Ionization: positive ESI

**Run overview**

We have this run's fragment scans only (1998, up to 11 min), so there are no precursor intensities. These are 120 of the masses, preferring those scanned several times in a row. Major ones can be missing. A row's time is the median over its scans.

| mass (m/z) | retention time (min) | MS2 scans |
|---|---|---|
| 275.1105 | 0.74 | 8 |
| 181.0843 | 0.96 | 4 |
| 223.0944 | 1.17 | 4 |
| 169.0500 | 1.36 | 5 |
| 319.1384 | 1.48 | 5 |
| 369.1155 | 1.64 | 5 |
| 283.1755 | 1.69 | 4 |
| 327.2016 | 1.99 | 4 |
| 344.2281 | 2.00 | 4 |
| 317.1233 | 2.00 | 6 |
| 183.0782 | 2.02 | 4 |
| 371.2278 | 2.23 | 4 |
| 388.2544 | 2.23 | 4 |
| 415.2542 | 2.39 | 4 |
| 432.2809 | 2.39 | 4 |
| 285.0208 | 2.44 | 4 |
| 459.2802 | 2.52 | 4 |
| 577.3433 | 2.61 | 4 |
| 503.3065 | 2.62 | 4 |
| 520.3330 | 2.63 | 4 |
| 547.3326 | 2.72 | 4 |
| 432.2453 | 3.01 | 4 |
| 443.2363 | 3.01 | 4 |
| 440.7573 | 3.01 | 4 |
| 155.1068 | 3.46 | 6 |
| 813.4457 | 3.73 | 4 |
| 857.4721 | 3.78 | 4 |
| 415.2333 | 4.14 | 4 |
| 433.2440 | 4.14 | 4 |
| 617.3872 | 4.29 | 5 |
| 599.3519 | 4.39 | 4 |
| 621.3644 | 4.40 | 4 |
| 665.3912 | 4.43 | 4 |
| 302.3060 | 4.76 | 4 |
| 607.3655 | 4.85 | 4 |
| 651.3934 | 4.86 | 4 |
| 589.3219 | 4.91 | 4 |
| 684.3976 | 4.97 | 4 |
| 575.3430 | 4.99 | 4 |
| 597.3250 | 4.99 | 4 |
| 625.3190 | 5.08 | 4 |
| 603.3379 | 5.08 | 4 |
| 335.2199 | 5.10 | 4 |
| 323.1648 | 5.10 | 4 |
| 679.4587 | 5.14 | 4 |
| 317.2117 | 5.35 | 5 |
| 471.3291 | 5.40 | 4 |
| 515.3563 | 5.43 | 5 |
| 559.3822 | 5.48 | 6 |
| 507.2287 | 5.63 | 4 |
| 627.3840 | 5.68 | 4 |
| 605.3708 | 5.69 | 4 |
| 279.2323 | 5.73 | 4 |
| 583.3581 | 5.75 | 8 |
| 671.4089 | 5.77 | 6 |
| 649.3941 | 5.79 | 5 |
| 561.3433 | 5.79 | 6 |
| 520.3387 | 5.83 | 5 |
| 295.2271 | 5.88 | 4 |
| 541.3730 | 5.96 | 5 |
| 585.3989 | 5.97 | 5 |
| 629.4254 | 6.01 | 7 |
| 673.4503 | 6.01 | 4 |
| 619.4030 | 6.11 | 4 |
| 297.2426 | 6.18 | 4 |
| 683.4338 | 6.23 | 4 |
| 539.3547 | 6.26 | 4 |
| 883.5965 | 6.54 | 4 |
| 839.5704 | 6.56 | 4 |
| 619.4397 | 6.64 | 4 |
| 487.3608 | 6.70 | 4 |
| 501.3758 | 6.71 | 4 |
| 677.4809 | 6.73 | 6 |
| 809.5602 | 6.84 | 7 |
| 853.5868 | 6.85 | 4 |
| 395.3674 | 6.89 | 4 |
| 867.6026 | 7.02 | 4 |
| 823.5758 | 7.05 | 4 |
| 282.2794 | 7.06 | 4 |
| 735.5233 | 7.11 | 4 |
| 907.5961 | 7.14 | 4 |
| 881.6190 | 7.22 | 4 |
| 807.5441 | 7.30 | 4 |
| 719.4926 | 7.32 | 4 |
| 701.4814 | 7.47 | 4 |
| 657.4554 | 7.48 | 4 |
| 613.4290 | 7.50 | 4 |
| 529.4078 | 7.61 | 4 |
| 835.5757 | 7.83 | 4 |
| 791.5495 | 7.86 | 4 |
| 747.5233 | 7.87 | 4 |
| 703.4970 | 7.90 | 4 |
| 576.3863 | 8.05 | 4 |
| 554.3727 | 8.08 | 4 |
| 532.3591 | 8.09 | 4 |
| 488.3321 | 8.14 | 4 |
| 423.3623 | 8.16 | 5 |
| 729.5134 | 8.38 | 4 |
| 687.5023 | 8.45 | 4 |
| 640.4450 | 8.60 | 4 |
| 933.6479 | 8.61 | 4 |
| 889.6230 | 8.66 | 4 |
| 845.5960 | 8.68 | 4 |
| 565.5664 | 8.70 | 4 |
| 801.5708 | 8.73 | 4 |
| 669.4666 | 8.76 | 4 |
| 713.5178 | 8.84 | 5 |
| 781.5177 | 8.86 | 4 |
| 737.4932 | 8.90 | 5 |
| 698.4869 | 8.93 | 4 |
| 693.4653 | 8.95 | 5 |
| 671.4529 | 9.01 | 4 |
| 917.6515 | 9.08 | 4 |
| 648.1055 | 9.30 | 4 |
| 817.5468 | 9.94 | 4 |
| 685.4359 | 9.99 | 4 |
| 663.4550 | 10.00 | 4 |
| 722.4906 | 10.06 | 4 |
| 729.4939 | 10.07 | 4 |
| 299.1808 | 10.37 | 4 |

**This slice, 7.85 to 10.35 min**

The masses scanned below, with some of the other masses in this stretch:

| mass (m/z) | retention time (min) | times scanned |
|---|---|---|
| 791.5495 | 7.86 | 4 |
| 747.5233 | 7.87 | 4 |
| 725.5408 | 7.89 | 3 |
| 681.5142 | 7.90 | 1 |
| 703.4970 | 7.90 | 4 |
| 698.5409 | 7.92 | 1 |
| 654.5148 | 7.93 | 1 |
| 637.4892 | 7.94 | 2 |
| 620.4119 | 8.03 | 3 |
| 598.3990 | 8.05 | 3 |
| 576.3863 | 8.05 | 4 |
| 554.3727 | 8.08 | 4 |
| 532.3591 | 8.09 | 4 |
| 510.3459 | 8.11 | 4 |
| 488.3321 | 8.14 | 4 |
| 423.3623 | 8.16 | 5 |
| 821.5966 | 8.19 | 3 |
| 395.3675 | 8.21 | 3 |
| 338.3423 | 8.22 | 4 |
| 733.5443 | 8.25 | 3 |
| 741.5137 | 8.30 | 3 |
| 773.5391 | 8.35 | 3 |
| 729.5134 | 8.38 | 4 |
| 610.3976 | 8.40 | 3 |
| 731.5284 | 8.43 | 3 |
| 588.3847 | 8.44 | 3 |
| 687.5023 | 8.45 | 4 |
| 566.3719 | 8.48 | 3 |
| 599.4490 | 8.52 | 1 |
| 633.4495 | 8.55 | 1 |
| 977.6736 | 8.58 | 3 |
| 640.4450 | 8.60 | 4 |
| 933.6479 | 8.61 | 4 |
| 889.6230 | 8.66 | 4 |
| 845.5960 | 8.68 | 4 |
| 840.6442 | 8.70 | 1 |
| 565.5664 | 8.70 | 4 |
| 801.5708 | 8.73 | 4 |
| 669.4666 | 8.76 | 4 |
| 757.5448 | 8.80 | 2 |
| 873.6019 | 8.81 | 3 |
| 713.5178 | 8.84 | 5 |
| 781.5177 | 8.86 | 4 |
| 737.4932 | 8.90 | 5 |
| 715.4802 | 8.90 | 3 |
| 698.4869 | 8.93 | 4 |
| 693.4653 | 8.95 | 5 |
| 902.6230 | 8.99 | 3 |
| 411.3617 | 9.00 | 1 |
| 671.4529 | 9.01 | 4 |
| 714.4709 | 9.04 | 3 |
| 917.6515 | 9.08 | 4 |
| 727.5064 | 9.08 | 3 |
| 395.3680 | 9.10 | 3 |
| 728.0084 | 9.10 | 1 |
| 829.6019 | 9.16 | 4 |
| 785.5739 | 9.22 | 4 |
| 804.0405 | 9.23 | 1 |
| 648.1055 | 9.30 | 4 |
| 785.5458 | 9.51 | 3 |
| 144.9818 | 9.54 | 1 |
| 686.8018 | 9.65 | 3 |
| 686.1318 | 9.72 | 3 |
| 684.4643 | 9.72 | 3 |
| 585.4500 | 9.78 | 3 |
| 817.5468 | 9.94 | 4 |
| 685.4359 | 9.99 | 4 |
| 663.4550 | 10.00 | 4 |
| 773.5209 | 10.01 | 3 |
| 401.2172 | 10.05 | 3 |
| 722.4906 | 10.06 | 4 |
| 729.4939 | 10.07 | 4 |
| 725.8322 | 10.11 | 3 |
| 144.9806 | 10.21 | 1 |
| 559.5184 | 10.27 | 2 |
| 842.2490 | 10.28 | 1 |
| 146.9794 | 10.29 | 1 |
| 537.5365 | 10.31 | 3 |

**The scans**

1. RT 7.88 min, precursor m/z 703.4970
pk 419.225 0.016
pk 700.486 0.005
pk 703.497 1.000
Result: Tentative composition C36H72NaO11+. A better scan would help confirm this.

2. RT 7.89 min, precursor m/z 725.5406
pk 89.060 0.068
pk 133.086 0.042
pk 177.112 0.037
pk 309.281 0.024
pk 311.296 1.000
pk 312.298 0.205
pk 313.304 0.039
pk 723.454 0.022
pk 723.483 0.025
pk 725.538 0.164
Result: Assigned ions: 311.296 C20H39O2+, 89.060 C4H9O2+. Tentatively CCCCCCCCCCCCCCCCCC(=O)OCCOCCOCCOCCOCCOCCOCCOCCOCCOCCO or a related isomer (C38H76O12, [M+H]+).

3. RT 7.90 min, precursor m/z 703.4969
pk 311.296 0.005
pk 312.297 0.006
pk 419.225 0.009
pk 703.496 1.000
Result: Fragments: 419.225 C18H36NaO9+, 311.296 C20H39O2+. Tentatively CCCCCCCCCCCCCCCCCC(=O)OCCOCCOCCOCCOCCOCCOCCOCCOCCO or a related isomer (C36H72O11, [M+Na]+).

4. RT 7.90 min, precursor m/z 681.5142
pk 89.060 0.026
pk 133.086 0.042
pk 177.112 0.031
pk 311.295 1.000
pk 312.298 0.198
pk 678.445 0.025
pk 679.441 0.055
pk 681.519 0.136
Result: Elutes with scan 3, and together they fit one molecule, C36H72O11, as [M+Na]+ there and [M+H]+ here. Tentatively CCCCCCCCCCCCCCCCCC(=O)OCCOCCOCCOCCOCCOCCOCCOCCOCCO or a related isomer (C36H72O11, [M+H]+). Likely class: Fatty Acyls.

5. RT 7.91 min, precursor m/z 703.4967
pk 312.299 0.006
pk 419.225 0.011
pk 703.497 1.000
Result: C36H72NaO11+; most likely C36H72O11 as [M+Na]+. No structure assigned. Likely class: Fatty Acyls. A better scan would help confirm this.
Possible structures for C36H72O11 [M+Na]+ (probability): CCCCCCCCCCCCCCCCCC(=O)OCCOCCOCCOCCOCCOCCOCCOCCOCCO: 43% | not listed: 57%

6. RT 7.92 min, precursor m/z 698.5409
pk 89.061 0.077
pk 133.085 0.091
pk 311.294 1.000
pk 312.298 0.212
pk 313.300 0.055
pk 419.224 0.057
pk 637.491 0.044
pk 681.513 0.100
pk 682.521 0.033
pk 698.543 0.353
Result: Elutes with scan 3, and the two masses fit one molecule, C36H72O11, as [M+Na]+ there and [M+NH4]+ here. So this ion is probably C36H76NO11+.

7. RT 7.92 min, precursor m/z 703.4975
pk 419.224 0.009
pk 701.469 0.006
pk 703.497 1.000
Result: Tentative composition C36H72NaO11+. A better scan would help confirm this.

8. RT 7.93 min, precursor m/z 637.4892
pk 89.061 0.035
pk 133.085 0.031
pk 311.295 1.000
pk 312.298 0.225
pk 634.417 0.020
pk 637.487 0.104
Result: Tentative composition C34H69O10+. A better scan would help confirm this.
Possible structures for C34H68O10 [M+H]+ (probability): CCCCCCCCCCCCCCCCCC(=O)OCCOCCOCCOCCOCCOCCOCCOCCO: 25% | CC(C)CCCCCCCCCCCCCCC(=O)OCCOCCOCCOCCOCCOCCOCCOCCO: 3% | not listed: 72%

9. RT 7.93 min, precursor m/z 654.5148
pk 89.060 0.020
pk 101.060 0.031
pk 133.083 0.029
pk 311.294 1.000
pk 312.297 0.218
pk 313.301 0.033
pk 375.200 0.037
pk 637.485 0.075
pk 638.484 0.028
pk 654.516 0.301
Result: Tentative composition C34H72NO10+. Another ion of the same compound would help confirm this.

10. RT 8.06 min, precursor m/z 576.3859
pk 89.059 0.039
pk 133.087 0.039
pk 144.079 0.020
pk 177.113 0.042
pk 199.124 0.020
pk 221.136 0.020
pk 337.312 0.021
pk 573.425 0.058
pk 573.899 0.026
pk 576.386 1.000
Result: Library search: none. Formula: undetermined. Small ions: 89.059 C4H9O2+. Often a marker: 89.059 (polyethylene glycol unit); isomers are possible.

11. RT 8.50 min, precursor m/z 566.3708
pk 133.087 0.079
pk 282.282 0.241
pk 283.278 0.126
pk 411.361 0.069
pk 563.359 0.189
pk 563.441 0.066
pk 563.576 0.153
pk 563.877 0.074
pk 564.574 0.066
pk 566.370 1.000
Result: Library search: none. Formula: undetermined.

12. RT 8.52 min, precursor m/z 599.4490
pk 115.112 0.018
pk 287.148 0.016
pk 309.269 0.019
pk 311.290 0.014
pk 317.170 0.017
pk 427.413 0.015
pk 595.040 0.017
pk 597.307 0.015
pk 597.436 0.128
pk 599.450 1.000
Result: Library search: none. Formula: undetermined. Small ions: 115.112 C7H15O+.

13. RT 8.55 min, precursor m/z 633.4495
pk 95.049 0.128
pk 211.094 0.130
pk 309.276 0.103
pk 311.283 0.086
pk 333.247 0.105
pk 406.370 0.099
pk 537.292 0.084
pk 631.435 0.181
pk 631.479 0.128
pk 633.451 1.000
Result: Tentative composition C39H62NaO5+. Another ion of the same compound would help confirm this.

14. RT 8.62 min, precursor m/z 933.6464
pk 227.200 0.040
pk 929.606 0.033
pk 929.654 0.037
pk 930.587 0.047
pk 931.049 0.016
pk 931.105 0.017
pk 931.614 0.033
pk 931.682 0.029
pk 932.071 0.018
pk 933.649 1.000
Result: Tentative composition C48H94NaO15+. Another ion of the same compound would help confirm this.

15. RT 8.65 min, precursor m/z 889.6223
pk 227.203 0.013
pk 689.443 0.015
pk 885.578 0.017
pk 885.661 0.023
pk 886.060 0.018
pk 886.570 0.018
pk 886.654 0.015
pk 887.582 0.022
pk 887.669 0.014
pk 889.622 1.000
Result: Tentative composition C46H90NaO14+. A better scan would help confirm this.

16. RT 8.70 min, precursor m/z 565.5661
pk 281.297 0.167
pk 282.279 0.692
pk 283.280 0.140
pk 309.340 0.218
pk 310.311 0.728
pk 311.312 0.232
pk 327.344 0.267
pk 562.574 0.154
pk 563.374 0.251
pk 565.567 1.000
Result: The ion is C36H73N2O2+. A better scan would help confirm this.

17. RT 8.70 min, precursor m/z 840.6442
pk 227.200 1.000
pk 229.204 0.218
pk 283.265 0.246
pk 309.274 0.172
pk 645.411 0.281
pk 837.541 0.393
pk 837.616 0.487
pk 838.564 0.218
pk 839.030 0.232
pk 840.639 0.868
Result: Tentative composition C44H90NO13+. A better scan would help confirm this.

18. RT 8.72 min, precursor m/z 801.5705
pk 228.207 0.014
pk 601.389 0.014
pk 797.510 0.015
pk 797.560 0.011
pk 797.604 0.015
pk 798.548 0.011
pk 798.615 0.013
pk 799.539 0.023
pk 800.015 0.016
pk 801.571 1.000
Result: Tentative composition C42H82NaO12+. A better scan would help confirm this.

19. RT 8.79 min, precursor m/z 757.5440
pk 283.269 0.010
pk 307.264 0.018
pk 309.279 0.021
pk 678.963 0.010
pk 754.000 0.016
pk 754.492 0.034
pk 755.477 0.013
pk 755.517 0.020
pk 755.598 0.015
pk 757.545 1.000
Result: Tentative composition C40H78NaO11+. Another ion of the same compound would help confirm this.

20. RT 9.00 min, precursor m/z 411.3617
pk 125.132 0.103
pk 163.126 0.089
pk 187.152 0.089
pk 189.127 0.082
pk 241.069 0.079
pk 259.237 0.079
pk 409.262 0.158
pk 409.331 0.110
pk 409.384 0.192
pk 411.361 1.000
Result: Tentative composition C29H47O+. A better scan would help confirm this.

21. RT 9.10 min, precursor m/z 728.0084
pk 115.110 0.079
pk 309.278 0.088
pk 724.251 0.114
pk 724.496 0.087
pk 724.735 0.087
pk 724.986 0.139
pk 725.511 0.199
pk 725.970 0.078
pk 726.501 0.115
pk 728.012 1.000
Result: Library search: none. Formula: undetermined.

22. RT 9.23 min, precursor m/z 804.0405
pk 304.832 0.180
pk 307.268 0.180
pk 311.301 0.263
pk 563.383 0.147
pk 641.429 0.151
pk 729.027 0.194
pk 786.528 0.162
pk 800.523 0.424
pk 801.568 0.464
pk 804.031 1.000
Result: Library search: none. Formula: undetermined.

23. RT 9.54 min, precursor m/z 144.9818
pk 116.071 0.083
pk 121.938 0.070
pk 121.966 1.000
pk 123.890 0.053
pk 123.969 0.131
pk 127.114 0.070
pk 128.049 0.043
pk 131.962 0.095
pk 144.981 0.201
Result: Reads as inorganic or metal-containing ion.

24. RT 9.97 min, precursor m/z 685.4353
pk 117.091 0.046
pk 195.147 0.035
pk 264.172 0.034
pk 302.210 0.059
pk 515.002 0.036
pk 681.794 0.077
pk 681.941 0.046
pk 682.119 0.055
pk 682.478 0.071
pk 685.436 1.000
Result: The ion is C42H63NaO4P+. Another ion of the same compound would help confirm this.

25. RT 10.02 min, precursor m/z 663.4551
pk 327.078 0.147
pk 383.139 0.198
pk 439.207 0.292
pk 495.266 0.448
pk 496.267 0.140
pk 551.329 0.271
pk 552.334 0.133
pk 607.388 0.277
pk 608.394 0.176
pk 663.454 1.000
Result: Fragment formulas: 551.329 C34H48O4P+, 495.266 C30H40O4P+, 327.078 C18H16O4P+. [M+H]+ of Tris(2,4-di-tert-butylphenyl)phosphate (C42H63O4P); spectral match. CC(C)(C)c1ccc(OP(=O)(Oc2ccc(C(C)(C)C)cc2C(C)(C)C)Oc2ccc(C(C)(C)C)cc2C(C)(C)C)c(C(C)(C)C)c1. Compound class: Organic phosphoric acids and derivatives.

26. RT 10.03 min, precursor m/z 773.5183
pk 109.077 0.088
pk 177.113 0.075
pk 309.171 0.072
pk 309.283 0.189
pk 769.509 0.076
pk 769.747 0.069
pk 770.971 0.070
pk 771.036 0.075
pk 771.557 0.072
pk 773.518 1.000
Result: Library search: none. Formula: undetermined. Small ions: 109.077 C6H9N2+.

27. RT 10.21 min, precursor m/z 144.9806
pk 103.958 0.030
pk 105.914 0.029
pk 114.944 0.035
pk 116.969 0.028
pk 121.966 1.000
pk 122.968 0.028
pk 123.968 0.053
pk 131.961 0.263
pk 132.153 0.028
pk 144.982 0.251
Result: Reads as inorganic or metal-containing ion.

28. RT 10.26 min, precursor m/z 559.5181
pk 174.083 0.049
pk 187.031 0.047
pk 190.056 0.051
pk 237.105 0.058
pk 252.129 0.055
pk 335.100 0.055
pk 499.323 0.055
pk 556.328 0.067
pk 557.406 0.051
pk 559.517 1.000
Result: The ion is C34H68N2NaO2+. Another ion of the same compound would help confirm this.

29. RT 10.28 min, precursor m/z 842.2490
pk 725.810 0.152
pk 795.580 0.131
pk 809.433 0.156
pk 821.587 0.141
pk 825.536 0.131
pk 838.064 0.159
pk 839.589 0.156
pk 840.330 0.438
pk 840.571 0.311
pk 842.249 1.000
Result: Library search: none. Formula: undetermined.

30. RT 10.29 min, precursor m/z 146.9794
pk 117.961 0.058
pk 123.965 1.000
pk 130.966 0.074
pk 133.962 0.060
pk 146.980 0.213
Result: Reads as inorganic or metal-containing ion. A better scan would help confirm this.

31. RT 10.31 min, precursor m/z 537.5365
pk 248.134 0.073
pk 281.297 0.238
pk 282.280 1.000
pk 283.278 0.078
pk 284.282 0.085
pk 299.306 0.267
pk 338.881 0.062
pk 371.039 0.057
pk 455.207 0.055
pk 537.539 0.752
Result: C34H69N2O2+; most likely C34H68N2O2 as [M+H]+. No structure assigned. A better scan would help confirm this.
Possible structures for C34H68N2O2 [M+H]+ (probability): N-[2-(hexadecanoylamino)ethyl]hexadecanamide, CCCCCCCCCCCCCCCC(=O)NCCNC(=O)CCCCCCCCCCCCCCC: 25% | 2-hexyl-N-[2-(2-hexyldecanoylamino)ethyl]decanamide, CCCCCCCCC(CCCCCC)C(=O)NCCNC(=O)C(CCCCCC)CCCCCCCC: 4% | not listed: 71%

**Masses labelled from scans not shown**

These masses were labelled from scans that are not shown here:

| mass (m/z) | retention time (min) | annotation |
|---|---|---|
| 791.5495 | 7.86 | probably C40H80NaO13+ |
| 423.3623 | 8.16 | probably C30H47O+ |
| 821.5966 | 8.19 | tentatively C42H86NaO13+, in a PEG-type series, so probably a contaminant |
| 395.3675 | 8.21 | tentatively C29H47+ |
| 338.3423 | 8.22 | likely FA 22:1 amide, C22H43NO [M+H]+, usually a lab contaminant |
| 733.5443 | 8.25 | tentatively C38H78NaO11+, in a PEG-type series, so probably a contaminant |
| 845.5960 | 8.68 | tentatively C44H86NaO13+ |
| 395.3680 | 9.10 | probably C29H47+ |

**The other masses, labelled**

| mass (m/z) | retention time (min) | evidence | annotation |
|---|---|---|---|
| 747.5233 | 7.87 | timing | probably [M+Na]+ of the molecule that gives 725.5408 (C38H76O12), usually a lab contaminant |
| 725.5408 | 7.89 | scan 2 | tentatively CCCCCCCCCCCCCCCCCC(=O)OCCOCCOCCOCCOCCOCCOCCOCCOCCOCCO or an isomer, C38H76O12 [M+H]+, usually a lab contaminant |
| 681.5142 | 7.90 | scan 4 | tentatively CCCCCCCCCCCCCCCCCC(=O)OCCOCCOCCOCCOCCOCCOCCOCCOCCO or an isomer, C36H72O11 [M+H]+, usually a lab contaminant |
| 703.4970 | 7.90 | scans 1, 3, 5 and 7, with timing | probably [M+Na]+ of the molecule that gives 681.5142 (C36H72O11), usually a lab contaminant |
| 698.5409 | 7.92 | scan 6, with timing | probably [M+NH4]+ of the molecule that gives 681.5142 (C36H72O11), usually a lab contaminant |
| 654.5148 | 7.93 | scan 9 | tentatively C34H72NO10+ |
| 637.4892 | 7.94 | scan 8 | tentatively C34H69O10+ |
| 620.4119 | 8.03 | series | probably an ethoxylated polymer, one of a series with steps of C2H4O |
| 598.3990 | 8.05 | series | probably an ethoxylated polymer, one of a series with steps of C2H4O |
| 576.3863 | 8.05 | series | probably an ethoxylated polymer, one of a series with steps of C2H4O |
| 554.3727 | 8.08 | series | probably an ethoxylated polymer, one of a series with steps of C2H4O |
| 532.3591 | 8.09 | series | probably an ethoxylated polymer, one of a series with steps of C2H4O |
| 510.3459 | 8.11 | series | probably an ethoxylated polymer, one of a series with steps of C2H4O |
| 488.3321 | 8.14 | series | probably an ethoxylated polymer, one of a series with steps of C2H4O |
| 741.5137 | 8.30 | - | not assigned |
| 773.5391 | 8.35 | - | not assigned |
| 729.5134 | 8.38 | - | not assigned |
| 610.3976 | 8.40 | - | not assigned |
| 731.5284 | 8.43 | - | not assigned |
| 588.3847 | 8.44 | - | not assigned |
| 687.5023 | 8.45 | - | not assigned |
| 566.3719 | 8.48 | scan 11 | not assigned |
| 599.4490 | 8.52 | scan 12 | not assigned |
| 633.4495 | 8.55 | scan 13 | tentatively C39H62NaO5+ |
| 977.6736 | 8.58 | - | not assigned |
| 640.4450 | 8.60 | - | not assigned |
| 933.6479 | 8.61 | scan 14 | tentatively C48H94NaO15+ |
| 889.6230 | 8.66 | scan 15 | tentatively C46H90NaO14+ |
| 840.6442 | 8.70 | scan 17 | tentatively C44H90NO13+ |
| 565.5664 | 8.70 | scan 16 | probably C36H73N2O2+ |
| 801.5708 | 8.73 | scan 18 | tentatively C42H82NaO12+ |
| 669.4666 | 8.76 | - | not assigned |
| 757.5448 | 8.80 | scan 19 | tentatively C40H78NaO11+ |
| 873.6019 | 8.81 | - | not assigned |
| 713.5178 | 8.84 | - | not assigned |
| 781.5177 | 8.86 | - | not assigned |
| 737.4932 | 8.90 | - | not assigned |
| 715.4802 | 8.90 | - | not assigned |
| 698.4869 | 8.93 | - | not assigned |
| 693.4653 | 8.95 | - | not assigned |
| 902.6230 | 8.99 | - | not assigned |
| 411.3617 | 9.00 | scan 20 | tentatively C29H47O+ |
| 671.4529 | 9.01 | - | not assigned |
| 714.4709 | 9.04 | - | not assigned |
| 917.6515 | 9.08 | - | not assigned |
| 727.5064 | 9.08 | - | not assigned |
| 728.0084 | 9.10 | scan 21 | not assigned |
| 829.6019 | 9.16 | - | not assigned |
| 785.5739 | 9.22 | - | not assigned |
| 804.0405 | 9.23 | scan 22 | not assigned |
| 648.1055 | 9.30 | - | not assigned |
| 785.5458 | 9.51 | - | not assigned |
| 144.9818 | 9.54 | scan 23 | probably an inorganic or metal-containing ion |
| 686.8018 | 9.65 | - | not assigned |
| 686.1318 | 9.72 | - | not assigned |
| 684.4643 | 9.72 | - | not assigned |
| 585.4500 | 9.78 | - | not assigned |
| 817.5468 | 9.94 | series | probably an ethoxylated polymer, one of a series with steps of C2H4O |
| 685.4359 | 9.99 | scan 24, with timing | probably [M+Na]+ of the molecule that gives 663.4550 (putatively Tris(2,4-di-tert-butylphenyl)phosphate), usually a lab contaminant |
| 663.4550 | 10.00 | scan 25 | putatively Tris(2,4-di-tert-butylphenyl)phosphate, C42H63O4P [M+H]+, usually a lab contaminant |
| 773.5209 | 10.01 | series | probably an ethoxylated polymer, one of a series with steps of C2H4O |
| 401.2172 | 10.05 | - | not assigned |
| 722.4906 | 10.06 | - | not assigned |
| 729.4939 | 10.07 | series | probably an ethoxylated polymer, one of a series with steps of C2H4O |
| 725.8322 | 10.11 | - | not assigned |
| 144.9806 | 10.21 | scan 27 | probably an inorganic or metal-containing ion |
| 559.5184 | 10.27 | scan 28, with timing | probably [M+Na]+ of the molecule that gives 537.5365 (C34H68N2O2) |
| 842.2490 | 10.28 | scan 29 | not assigned |
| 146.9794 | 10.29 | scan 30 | probably an inorganic or metal-containing ion |
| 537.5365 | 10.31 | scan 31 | probably C34H68N2O2 [M+H]+ |

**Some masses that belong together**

- At 7.89 min, 2 masses probably come from one molecule, tentatively CCCCCCCCCCCCCCCCCC(=O)OCCOCCOCCOCCOCCOCCOCCOCCOCCOCCO or an isomer (C38H76O12), usually a lab contaminant: 725.5408 [M+H]+ and 747.5233 [M+Na]+.
- At 7.90 min, 3 masses probably come from one molecule, tentatively CCCCCCCCCCCCCCCCCC(=O)OCCOCCOCCOCCOCCOCCOCCOCCOCCO or an isomer (C36H72O11), usually a lab contaminant: 681.5142 [M+H]+, 703.4970 [M+Na]+ and 698.5409 [M+NH4]+.
- At 10.00 min, 2 masses probably come from one molecule, putatively Tris(2,4-di-tert-butylphenyl)phosphate (C42H63O4P), usually a lab contaminant: 663.4550 [M+H]+ and 685.4359 [M+Na]+.
- At 10.31 min, 2 masses probably come from one molecule, C34H68N2O2: 537.5365 [M+H]+ and 559.5184 [M+Na]+.